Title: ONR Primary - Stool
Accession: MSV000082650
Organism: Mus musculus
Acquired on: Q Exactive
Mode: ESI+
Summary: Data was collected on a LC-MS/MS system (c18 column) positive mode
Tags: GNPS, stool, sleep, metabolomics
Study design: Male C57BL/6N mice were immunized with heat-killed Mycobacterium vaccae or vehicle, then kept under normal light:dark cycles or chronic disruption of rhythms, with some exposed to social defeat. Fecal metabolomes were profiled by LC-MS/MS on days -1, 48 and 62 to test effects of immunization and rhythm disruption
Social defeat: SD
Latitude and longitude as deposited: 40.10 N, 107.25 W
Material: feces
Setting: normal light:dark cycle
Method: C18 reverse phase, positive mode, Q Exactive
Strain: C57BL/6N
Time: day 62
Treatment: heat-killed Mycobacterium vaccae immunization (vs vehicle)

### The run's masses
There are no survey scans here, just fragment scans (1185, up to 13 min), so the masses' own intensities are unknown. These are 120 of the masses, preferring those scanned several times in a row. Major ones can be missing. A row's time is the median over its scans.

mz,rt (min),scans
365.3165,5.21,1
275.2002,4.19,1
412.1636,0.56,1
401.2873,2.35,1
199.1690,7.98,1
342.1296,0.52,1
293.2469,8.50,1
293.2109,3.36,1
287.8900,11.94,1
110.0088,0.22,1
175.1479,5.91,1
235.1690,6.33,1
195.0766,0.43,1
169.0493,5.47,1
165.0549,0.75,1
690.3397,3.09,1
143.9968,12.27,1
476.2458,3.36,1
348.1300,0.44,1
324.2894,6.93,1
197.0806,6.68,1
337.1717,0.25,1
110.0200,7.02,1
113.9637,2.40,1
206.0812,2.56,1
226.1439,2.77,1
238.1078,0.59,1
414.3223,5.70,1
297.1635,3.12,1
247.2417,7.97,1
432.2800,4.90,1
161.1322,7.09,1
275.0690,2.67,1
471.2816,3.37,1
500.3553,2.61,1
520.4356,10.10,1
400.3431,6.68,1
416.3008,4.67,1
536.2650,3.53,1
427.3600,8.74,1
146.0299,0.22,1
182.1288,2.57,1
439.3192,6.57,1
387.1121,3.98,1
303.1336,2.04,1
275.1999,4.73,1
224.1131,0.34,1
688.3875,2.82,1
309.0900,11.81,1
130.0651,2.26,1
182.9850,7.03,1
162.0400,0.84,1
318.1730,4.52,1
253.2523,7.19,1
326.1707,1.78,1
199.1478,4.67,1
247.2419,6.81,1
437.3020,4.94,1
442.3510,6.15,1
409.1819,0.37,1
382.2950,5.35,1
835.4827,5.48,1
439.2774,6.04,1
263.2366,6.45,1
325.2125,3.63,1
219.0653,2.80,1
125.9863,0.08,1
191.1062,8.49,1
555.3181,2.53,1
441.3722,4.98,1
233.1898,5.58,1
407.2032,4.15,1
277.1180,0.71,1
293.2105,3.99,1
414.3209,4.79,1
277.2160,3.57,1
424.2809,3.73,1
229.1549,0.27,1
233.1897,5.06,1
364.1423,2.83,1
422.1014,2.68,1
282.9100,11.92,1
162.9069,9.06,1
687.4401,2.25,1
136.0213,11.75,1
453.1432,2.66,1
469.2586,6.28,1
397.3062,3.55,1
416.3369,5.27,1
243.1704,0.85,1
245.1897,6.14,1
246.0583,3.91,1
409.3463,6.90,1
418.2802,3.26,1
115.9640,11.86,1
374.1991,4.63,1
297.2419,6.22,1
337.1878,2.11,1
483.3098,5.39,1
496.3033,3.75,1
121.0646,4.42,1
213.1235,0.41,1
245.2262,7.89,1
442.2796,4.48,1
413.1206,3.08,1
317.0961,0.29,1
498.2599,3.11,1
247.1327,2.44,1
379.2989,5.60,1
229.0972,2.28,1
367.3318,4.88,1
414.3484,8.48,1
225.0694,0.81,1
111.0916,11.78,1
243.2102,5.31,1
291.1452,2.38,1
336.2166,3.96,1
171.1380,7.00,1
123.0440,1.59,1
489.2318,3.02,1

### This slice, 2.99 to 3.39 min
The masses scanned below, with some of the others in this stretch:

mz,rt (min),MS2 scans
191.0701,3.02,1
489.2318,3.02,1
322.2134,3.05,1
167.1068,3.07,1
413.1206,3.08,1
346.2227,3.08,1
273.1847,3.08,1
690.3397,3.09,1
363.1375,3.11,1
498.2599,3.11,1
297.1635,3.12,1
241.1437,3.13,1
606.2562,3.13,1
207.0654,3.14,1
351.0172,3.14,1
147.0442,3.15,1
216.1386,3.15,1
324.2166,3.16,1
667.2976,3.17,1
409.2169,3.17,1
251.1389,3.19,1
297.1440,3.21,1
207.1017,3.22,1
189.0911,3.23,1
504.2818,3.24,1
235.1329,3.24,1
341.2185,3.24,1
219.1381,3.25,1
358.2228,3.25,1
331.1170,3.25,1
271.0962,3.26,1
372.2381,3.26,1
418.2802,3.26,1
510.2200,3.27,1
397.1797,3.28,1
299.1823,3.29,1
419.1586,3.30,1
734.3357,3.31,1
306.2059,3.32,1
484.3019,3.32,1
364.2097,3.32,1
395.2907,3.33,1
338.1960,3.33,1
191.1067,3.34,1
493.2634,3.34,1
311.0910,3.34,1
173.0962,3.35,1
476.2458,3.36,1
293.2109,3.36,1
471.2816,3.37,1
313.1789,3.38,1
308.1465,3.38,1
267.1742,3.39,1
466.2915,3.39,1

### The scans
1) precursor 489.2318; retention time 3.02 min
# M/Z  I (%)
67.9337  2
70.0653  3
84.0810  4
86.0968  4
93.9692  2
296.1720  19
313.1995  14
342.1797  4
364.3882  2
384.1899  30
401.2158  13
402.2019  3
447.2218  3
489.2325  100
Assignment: Ion formula probably C22H34N4NaO7+. (p = 0.76).
Annotated peaks: 70.0653 = C4H8N+ | 84.0810 = C5H10N+ | 86.0968 = C5H12N+ | 313.1995 = C16H26N4NaO+ | 342.1797 = C17H25N3NaO3+ | 384.1899 = C19H27N3NaO4+ | 401.2158 = C19H30N4NaO4+ loss of C3H4O3 | 402.2019 = C21H28N3O5+ | 447.2218 = C20H32N4NaO6+ loss of C2H2O | 489.2325 = C22H34N4NaO7+ precursor

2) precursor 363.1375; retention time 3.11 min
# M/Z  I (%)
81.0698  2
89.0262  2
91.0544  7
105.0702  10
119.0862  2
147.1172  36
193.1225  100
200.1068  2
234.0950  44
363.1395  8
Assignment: Mass differences fit C5H7NO3 to 234.0950. Candidate ion formulas, none certain: C18H23N2O4S+ 0.57; C12H24N2NaO9+ 0.37. If right, neutral C18H22N2O4S, [M+H]+. Assuming C18H23N2O4S+: fragments: 234.0950 C13H16NOS+, 193.1225 C12H17O2+, 147.1172 C11H15+, 105.0702 C8H9+, 91.0544 C7H7+. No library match.

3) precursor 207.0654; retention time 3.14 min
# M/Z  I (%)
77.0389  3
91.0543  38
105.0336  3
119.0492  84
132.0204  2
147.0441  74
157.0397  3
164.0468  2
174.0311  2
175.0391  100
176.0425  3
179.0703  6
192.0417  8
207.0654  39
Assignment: C11H12O5, seen as [M+H-H2O]+. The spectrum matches Sinapic acid, COc1cc(C=CC(=O)O)cc(OC)c1O (MSI level 2).
Annotated peaks: 77.0389 = C6H5+ phenyl | 91.0543 = C7H7+ benzyl/tropylium | 105.0336 = C7H5O+ | 119.0492 = C8H7O+ loss of C3H4O3 | 147.0441 = C9H7O2+ coumaroyl acylium | 175.0391 = C10H7O3+ loss of CH4O | 179.0703 = C10H11O3+ loss of CO | 207.0654 = C11H11O4+ precursor

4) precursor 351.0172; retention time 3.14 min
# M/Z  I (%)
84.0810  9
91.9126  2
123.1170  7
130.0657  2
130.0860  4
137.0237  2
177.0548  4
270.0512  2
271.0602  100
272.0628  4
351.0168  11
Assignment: Ion C15H11O8S+, likely [M+H]+ of C15H10O8S; structure open. (p = 0.71).
Annotated peaks: 271.0602 = C15H11O5+ loss of SO3 | 351.0168 = C15H11O8S+ precursor

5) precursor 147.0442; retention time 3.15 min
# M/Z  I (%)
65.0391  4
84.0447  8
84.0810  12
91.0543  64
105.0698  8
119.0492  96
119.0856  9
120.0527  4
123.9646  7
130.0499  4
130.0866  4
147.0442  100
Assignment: Precursor ion composition C9H7O2+; no structure assigned.
Annotated peaks: 65.0391 = C5H5+ loss of C4H2O2 | 91.0543 = C7H7+ loss of C2O2 | 119.0492 = C8H7O+ loss of CO | 147.0442 = C9H7O2+ precursor

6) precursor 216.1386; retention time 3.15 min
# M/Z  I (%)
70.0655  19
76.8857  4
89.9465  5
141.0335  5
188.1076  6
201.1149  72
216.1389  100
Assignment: The ion is C14H18NO+. (p = 0.93).
Annotated peaks: 70.0655 = C4H8N+ | 188.1076 = C12H14NO+ loss of C2H4 | 201.1149 = C13H15NO+• | 216.1389 = C14H18NO+ precursor

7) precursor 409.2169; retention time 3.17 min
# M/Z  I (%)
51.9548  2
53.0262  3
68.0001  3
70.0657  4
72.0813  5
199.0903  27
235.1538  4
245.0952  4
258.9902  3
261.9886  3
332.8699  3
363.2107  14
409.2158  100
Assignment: By mass alone: 72.0813 C4H10N+, 70.0657 C4H8N+. No confident formula. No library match.

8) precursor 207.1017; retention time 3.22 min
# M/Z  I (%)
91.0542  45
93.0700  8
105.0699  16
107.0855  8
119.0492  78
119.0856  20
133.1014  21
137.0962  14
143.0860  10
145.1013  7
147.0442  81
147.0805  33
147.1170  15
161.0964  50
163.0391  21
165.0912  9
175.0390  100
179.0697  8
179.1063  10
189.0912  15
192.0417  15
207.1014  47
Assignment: The ion is C12H15O3+. (p = 0.99).
Annotated peaks: 91.0542 = C7H7+ | 93.0700 = C7H9+ | 105.0699 = C8H9+ | 107.0855 = C8H11+ | 119.0492 = C8H7O+ loss of C4H8O2 | 119.0856 = C9H11+ loss of C3H4O3 | 133.1014 = C10H13+ loss of C2H2O3 | 137.0962 = C9H13O+ loss of C3H2O2 | 143.0860 = C11H11+ loss of CH2O2 + H2O | 145.1013 = C11H13+ loss of CH2O3 | 147.0442 = C9H7O2+ loss of C3H8O | 147.0805 = C10H11O+ loss of C2H4O2 | 161.0964 = C11H13O+ loss of CH2O2 | 163.0391 = C9H7O3+ loss of C3H8 | 165.0912 = C10H13O2+ loss of C2H2O | 179.0697 = C10H11O3+ loss of C2H4 | 179.1063 = C11H15O2+ loss of CO | 189.0912 = C12H13O2+ loss of H2O | 207.1014 = C12H15O3+ precursor

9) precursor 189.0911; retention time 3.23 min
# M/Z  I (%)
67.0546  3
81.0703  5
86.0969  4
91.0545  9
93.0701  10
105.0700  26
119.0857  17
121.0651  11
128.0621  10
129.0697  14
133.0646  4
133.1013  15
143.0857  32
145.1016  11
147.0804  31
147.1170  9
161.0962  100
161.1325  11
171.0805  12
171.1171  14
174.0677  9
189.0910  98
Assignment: The ion is C12H13O2+. (p = 0.99).
Annotated peaks: 81.0703 = C6H9+ | 91.0545 = C7H7+ loss of C5H6O2 | 93.0701 = C7H9+ loss of C5H4O2 | 105.0700 = C8H9+ loss of C4H4O2 | 119.0857 = C9H11+ loss of C3H2O2 | 121.0651 = C8H9O+ loss of C4H4O | 129.0697 = C10H9+ loss of C2H4O2 | 133.0646 = C9H9O+ loss of C3H4O | 133.1013 = C10H13+ loss of C2O2 | 143.0857 = C11H11+ loss of CH2O2 | 145.1016 = C11H13+ loss of CO2 | 147.0804 = C10H11O+ loss of C2H2O | 161.0962 = C11H13O+ loss of CO | 171.0805 = C12H11O+ loss of H2O | 189.0910 = C12H13O2+ precursor

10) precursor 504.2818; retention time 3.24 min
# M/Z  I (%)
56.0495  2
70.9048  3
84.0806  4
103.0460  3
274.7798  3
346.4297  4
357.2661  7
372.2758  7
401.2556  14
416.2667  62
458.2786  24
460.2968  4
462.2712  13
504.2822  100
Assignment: Mass differences fit C2H2O to 462.2712. By mass alone: 84.0806 C5H10N+. No confident formula. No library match.

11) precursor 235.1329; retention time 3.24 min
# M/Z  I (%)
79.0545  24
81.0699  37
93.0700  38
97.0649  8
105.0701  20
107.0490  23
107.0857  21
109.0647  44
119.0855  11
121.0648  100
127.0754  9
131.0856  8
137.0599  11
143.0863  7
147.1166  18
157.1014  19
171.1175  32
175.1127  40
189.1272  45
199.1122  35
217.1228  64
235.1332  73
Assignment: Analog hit: Rupestonic acid | C=C(C(=O)O)C1CCC(C)C2CC(=O)C(C)=C2C1 | [M+H]+ | delta -14.0157 | -CH2. Formula C14H18O3, [M+H]+. The formula is firmer than the structure.
Annotated peaks: 79.0545 = C6H7+ | 81.0699 = C6H9+ | 93.0700 = C7H9+ | 97.0649 = C6H9O+ | 105.0701 = C8H9+ | 107.0490 = C7H7O+ | 107.0857 = C8H11+ | 109.0647 = C7H9O+ | 119.0855 = C9H11+ | 121.0648 = C8H9O+ | 131.0856 = C10H11+ | 143.0863 = C11H11+ loss of C3H8O3 | 147.1166 = C11H15+ loss of C3H4O3 | 157.1014 = C12H13+ loss of C2H6O3 | 171.1175 = C13H15+ loss of CH2O2 + H2O | 175.1127 = C12H15O+ loss of C2H4O2 | 189.1272 = C13H17O+ loss of CH2O2 | 199.1122 = C14H15O+ loss of 2 H2O | 217.1228 = C14H17O2+ loss of H2O | 235.1332 = C14H19O3+ precursor

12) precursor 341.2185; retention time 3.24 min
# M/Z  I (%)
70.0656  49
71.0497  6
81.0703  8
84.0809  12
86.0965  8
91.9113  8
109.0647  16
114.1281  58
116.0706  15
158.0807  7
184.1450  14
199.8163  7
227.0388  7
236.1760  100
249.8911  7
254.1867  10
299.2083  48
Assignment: Mass differences fit C2H2O to 299.2083. Candidate ion formulas, none certain: C16H29N4O4+ 0.57. If right, neutral C16H28N4O4, [M+H]+. Assuming C16H29N4O4+: fragments: 299.2083 C14H27N4O3+, 254.1867 C13H24N3O2+, 236.1760 C13H22N3O+, 184.1450 C9H18N3O+, 158.0807 C7H12NO3+, 116.0706 C5H10NO2+, 114.1281 C7H16N+, 109.0647 C7H9O+, 86.0965 C5H12N+, 84.0809 C5H10N+, 81.0703 C6H9+, 71.0497 C4H7O+, 70.0656 C4H8N+. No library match.

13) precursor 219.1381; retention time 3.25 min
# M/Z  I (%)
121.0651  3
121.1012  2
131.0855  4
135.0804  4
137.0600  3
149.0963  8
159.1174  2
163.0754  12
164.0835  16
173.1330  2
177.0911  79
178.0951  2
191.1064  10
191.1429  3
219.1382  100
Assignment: The ion is C14H19O2+. (p = 0.99).
Annotated peaks: 121.0651 = C8H9O+ loss of C6H10O | 131.0855 = C10H11+ loss of C4H8O2 | 135.0804 = C9H11O+ loss of C5H8O | 137.0600 = C8H9O2+ loss of C6H10 | 149.0963 = C10H13O+ loss of C4H6O | 163.0754 = C10H11O2+ loss of C4H8 | 164.0835 = C10H12O2+• | 177.0911 = C11H13O2+ loss of C3H6 | 191.1064 = C12H15O2+ loss of C2H4 | 219.1382 = C14H19O2+ precursor

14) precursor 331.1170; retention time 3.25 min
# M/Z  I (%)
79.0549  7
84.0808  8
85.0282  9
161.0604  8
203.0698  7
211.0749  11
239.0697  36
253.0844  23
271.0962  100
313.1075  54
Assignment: Ion C18H19O6+, likely [M+H]+ of C18H18O6; structure open. (p = 0.70).
Annotated peaks: 79.0549 = C6H7+ | 85.0282 = C4H5O2+ | 161.0604 = C10H9O2+ | 203.0698 = C12H11O3+ | 211.0749 = C14H11O2+ | 239.0697 = C15H11O3+ loss of C3H8O3 | 271.0962 = C16H15O4+ loss of C2H4O2 | 313.1075 = C18H17O5+ loss of H2O

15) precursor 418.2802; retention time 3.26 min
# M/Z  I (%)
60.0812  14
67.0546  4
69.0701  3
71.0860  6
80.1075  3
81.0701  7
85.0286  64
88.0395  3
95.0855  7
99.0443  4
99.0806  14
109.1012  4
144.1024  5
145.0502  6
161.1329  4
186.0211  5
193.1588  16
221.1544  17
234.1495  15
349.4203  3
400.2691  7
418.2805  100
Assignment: Probably CAR 14:1;O3, C21H39NO7, as [M+H]+. (p = 0.72).
Annotated peaks: 60.0812 = C3H10N+ | 67.0546 = C5H7+ | 69.0701 = C5H9+ | 71.0860 = C5H11+ | 81.0701 = C6H9+ | 85.0286 = C4H5O2+ | 88.0395 = C3H6NO2+ | 95.0855 = C7H11+ | 99.0443 = C5H7O2+ | 99.0806 = C6H11O+ | 109.1012 = C8H13+ | 144.1024 = C7H14NO2+ | 145.0502 = C6H9O4+ | 161.1329 = C12H17+ | 193.1588 = C13H21O+ | 221.1544 = C14H21O2+ | 400.2691 = C21H38NO6+ loss of H2O | 418.2805 = C21H40NO7+ precursor

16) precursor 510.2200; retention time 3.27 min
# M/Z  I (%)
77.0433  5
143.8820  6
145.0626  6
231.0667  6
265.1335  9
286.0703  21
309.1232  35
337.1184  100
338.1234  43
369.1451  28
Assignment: Candidate ion formulas, none certain: C25H33N3NaO7+ 0.24. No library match.

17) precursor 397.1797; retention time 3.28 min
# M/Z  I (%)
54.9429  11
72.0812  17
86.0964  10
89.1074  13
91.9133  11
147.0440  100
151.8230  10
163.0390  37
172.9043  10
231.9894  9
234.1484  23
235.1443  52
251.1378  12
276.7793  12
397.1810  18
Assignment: By mass alone: 89.1074 C4H13N2+, 86.0964 C5H12N+, 72.0812 C4H10N+. No confident formula. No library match.

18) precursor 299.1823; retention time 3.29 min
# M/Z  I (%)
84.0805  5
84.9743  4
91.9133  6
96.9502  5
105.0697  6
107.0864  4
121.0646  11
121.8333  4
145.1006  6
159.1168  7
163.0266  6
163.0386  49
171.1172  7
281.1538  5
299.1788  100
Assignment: By mass alone: 171.1172 C13H15+, 159.1168 C12H15+, 145.1006 C11H13+, 105.0697 C8H9+, 84.0805 C5H10N+. No confident formula. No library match.

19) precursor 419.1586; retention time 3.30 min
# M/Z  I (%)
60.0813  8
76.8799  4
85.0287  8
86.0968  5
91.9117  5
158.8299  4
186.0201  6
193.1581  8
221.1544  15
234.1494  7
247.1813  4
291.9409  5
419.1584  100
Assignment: Ion formula probably C22H24N2NaO5+. This ion alone may not settle the call. (p = 0.52).
Annotated peaks: 60.0813 = C3H10N+ | 85.0287 = C4H5O2+ | 86.0968 = C5H12N+ | 221.1544 = C14H21O2+ | 234.1494 = C14H20NO2+ | 419.1584 = C22H24N2NaO5+ precursor

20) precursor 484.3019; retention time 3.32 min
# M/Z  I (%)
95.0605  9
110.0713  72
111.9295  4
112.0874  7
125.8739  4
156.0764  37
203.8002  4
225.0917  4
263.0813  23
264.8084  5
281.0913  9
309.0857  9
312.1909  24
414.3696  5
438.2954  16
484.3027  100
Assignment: Ion C24H42N3O7+, likely [M+H]+ of C24H41N3O7; structure open. (p = 0.78).
Annotated peaks: 95.0605 = C5H7N2+ | 110.0713 = C5H8N3+ | 112.0874 = C5H10N3+ | 156.0764 = C6H10N3O2+ | 225.0917 = C15H13O2+ | 263.0813 = C16H11N2O2+ | 312.1909 = C15H26N3O4+ | 438.2954 = C23H40N3O5+ loss of CH2O2 | 484.3027 = C24H42N3O7+ precursor
Structure candidates for C24H41N3O7 [M+H]+, most likely first: CC(CCCCCCCCCC(=O)NC(Cc1cnc[nH]1)C(=O)O)OC1OC(C)C(O)CC1O (in silico) 11% | not listed 89%

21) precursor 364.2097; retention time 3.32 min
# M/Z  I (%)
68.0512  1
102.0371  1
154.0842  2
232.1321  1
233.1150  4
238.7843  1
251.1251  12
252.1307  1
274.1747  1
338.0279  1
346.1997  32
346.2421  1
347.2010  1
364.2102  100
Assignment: Ion C18H31NNaO5+, likely [M+Na]+ of C18H31NO5; structure open. (p = 0.79).
Annotated peaks: 154.0842 = C6H13NNaO2+ | 233.1150 = C12H18NaO3+ | 251.1251 = C12H20NaO4+ | 346.1997 = C18H29NNaO4+ loss of H2O | 364.2102 = C18H31NNaO5+ precursor

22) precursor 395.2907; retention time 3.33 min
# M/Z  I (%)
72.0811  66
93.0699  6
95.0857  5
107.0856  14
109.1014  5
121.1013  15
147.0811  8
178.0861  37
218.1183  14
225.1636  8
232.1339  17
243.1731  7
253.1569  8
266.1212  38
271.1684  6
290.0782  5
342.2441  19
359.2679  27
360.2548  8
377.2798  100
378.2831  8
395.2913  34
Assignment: Ion C22H39N2O4+, likely [M+H]+ of C22H38N2O4; structure open. (p = 0.89).
Annotated peaks: 72.0811 = C4H10N+ | 93.0699 = C7H9+ | 95.0857 = C7H11+ | 107.0856 = C8H11+ | 109.1014 = C8H13+ | 121.1013 = C9H13+ | 147.0811 = C10H11O+ | 178.0861 = C10H12NO2+ | 342.2441 = C22H32NO2+ loss of 2 H2O + NH3 | 359.2679 = C22H35N2O2+ loss of 2 H2O | 360.2548 = C22H34NO3+ loss of H2O + NH3 | 377.2798 = C22H37N2O3+ loss of H2O | 395.2913 = C22H39N2O4+ precursor

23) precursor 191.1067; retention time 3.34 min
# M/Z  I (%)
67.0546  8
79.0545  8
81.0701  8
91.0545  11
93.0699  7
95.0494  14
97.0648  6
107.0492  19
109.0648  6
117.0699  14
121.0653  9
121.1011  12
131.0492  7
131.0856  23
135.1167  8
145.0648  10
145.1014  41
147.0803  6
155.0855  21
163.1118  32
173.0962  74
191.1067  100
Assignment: The ion is C12H15O2+. (p = 1.00).
Annotated peaks: 67.0546 = C5H7+ | 79.0545 = C6H7+ | 81.0701 = C6H9+ | 91.0545 = C7H7+ | 93.0699 = C7H9+ loss of C5H6O2 | 95.0494 = C6H7O+ loss of C6H8O | 97.0648 = C6H9O+ loss of C6H6O | 107.0492 = C7H7O+ loss of C5H8O | 109.0648 = C7H9O+ loss of C5H6O | 117.0699 = C9H9+ loss of C3H6O2 | 121.0653 = C8H9O+ loss of C4H6O | 121.1011 = C9H13+ loss of C3H2O2 | 131.0492 = C9H7O+ loss of C3H8O | 131.0856 = C10H11+ loss of C2H4O2 | 135.1167 = C10H15+ loss of C2O2 | 145.0648 = C10H9O+ loss of C2H6O | 145.1014 = C11H13+ loss of CH2O2 | 147.0803 = C10H11O+ loss of C2H4O | 155.0855 = C12H11+ loss of 2 H2O | 163.1118 = C11H15O+ loss of CO | 173.0962 = C12H13O+ loss of H2O | 191.1067 = C12H15O2+ precursor
Structure candidates, most likely first: CCC=Cc1oc(O)c2c1CCC=C2 as [M+H]+ 9% | O=C1CC2CCC(=O)C2CC=CCCO1 as [M+H-H2O]+ 5% | O=C(O)CCCCCCC1=CC=CC1=O as [M+H-H2O]+ (in silico) 4% | not listed 82%

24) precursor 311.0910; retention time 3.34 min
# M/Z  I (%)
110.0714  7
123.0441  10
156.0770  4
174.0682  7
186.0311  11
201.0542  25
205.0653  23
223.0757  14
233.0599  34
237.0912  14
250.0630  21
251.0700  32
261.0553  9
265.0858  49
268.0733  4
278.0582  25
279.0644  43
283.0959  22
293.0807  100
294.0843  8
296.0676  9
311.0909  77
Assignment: Ion C18H15O5+, likely [M+H]+ of C18H14O5; structure open. (p = 0.77).
Annotated peaks: 123.0441 = C7H7O2+ | 186.0311 = C11H6O3+• | 201.0542 = C12H9O3+ | 205.0653 = C15H9O+ | 223.0757 = C15H11O2+ loss of C3H4O3 | 233.0599 = C16H9O2+ loss of C2H6O3 | 237.0912 = C16H13O2+ loss of C2H2O3 | 250.0630 = C16H10O3+• | 251.0700 = C16H11O3+ loss of C2H4O2 | 261.0553 = C17H9O3+ | 265.0858 = C17H13O3+ loss of CH2O2 | 278.0582 = C17H10O4+• | 279.0644 = C17H11O4+ loss of CH4O | 283.0959 = C17H15O4+ loss of CO | 293.0807 = C18H13O4+ loss of H2O | 311.0909 = C18H15O5+ precursor

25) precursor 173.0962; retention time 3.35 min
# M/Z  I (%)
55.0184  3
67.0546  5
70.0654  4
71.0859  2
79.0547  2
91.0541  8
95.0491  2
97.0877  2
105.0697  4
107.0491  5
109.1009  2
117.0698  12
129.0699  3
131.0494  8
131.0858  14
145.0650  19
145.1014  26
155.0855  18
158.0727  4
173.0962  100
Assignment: Precursor ion composition C12H13O+; no structure assigned.
Annotated peaks: 55.0184 = C3H3O+ | 67.0546 = C5H7+ | 79.0547 = C6H7+ loss of C6H6O | 91.0541 = C7H7+ loss of C5H6O | 95.0491 = C6H7O+ loss of C6H6 | 105.0697 = C8H9+ loss of C4H4O | 107.0491 = C7H7O+ loss of C5H6 | 117.0698 = C9H9+ loss of C3H4O | 129.0699 = C10H9+ loss of C2H4O | 131.0494 = C9H7O+ loss of C3H6 | 131.0858 = C10H11+ loss of C2H2O | 145.0650 = C10H9O+ loss of C2H4 | 145.1014 = C11H13+ loss of CO | 155.0855 = C12H11+ loss of H2O | 158.0727 = C11H10O+• | 173.0962 = C12H13O+ precursor

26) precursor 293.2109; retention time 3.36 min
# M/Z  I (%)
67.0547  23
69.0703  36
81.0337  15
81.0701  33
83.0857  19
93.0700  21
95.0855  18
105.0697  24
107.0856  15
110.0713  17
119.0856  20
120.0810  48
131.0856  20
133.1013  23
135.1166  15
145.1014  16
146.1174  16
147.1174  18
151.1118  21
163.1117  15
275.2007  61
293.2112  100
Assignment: Mass differences fit H2O to 275.2007. By mass alone: 163.1117 C11H15O+, 151.1118 C10H15O+, 147.1174 C11H15+, 145.1014 C11H13+, 135.1166 C10H15+, 133.1013 C10H13+, 131.0856 C10H11+, 119.0856 C9H11+, 107.0856 C8H11+, 105.0697 C8H9+, 95.0855 C7H11+, 93.0700 C7H9+, 83.0857 C6H11+, 81.0701 C6H9+, 81.0337 C5H5O+, 69.0703 C5H9+, 67.0547 C5H7+. No confident formula. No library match.

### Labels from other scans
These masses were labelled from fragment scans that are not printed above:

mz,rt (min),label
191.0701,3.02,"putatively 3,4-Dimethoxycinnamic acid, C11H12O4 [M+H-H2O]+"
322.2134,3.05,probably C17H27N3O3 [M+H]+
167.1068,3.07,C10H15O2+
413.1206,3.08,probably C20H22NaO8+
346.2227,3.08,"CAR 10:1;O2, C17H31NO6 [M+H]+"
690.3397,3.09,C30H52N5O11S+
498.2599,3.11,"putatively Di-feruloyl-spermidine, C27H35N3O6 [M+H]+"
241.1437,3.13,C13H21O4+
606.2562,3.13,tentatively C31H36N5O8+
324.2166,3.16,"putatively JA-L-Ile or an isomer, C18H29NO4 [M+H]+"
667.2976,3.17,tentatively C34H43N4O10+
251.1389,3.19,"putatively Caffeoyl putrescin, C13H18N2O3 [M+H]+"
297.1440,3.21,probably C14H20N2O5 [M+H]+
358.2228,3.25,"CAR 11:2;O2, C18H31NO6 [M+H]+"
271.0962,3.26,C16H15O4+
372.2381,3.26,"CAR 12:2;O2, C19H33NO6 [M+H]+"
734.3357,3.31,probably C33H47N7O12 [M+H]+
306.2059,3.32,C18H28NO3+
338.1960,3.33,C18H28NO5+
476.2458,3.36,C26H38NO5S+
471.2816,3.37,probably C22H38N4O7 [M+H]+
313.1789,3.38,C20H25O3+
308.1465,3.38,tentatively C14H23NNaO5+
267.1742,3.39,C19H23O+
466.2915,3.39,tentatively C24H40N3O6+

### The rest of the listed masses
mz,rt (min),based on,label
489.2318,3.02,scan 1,tentatively C22H34N4NaO7+
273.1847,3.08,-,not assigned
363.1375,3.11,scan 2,not assigned
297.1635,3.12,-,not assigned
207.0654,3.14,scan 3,"putatively Sinapic acid, C11H12O5 [M+H-H2O]+"
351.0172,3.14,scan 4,probably C15H10O8S [M+H]+
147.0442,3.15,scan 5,C9H7O2+
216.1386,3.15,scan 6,C14H18NO+
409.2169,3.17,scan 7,not assigned
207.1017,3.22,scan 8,C12H15O3+
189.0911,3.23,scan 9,C12H13O2+
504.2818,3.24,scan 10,not assigned
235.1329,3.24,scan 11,probably C14H18O3 [M+H]+
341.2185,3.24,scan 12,not assigned
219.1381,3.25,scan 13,C14H19O2+
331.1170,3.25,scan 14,probably C18H18O6 [M+H]+
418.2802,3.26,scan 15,"likely CAR 14:1;O3, C21H39NO7 [M+H]+"
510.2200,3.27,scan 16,not assigned
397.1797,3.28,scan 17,not assigned
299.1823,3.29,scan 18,not assigned
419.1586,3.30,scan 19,tentatively C22H24N2NaO5+
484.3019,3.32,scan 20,probably C24H41N3O7 [M+H]+
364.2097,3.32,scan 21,probably C18H31NO5 [M+Na]+
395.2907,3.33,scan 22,probably C22H38N2O4 [M+H]+
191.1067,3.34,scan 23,C12H15O2+
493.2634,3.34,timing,probably [M+Na]+ of the molecule that gives 471.2816 (C22H38N4O7)
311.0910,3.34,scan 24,probably C18H14O5 [M+H]+
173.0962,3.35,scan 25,C12H13O+
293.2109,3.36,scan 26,not assigned

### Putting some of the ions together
- At 3.37 min, 2 masses probably come from one molecule, C22H38N4O7: 471.2816 [M+H]+ and 493.2634 [M+Na]+.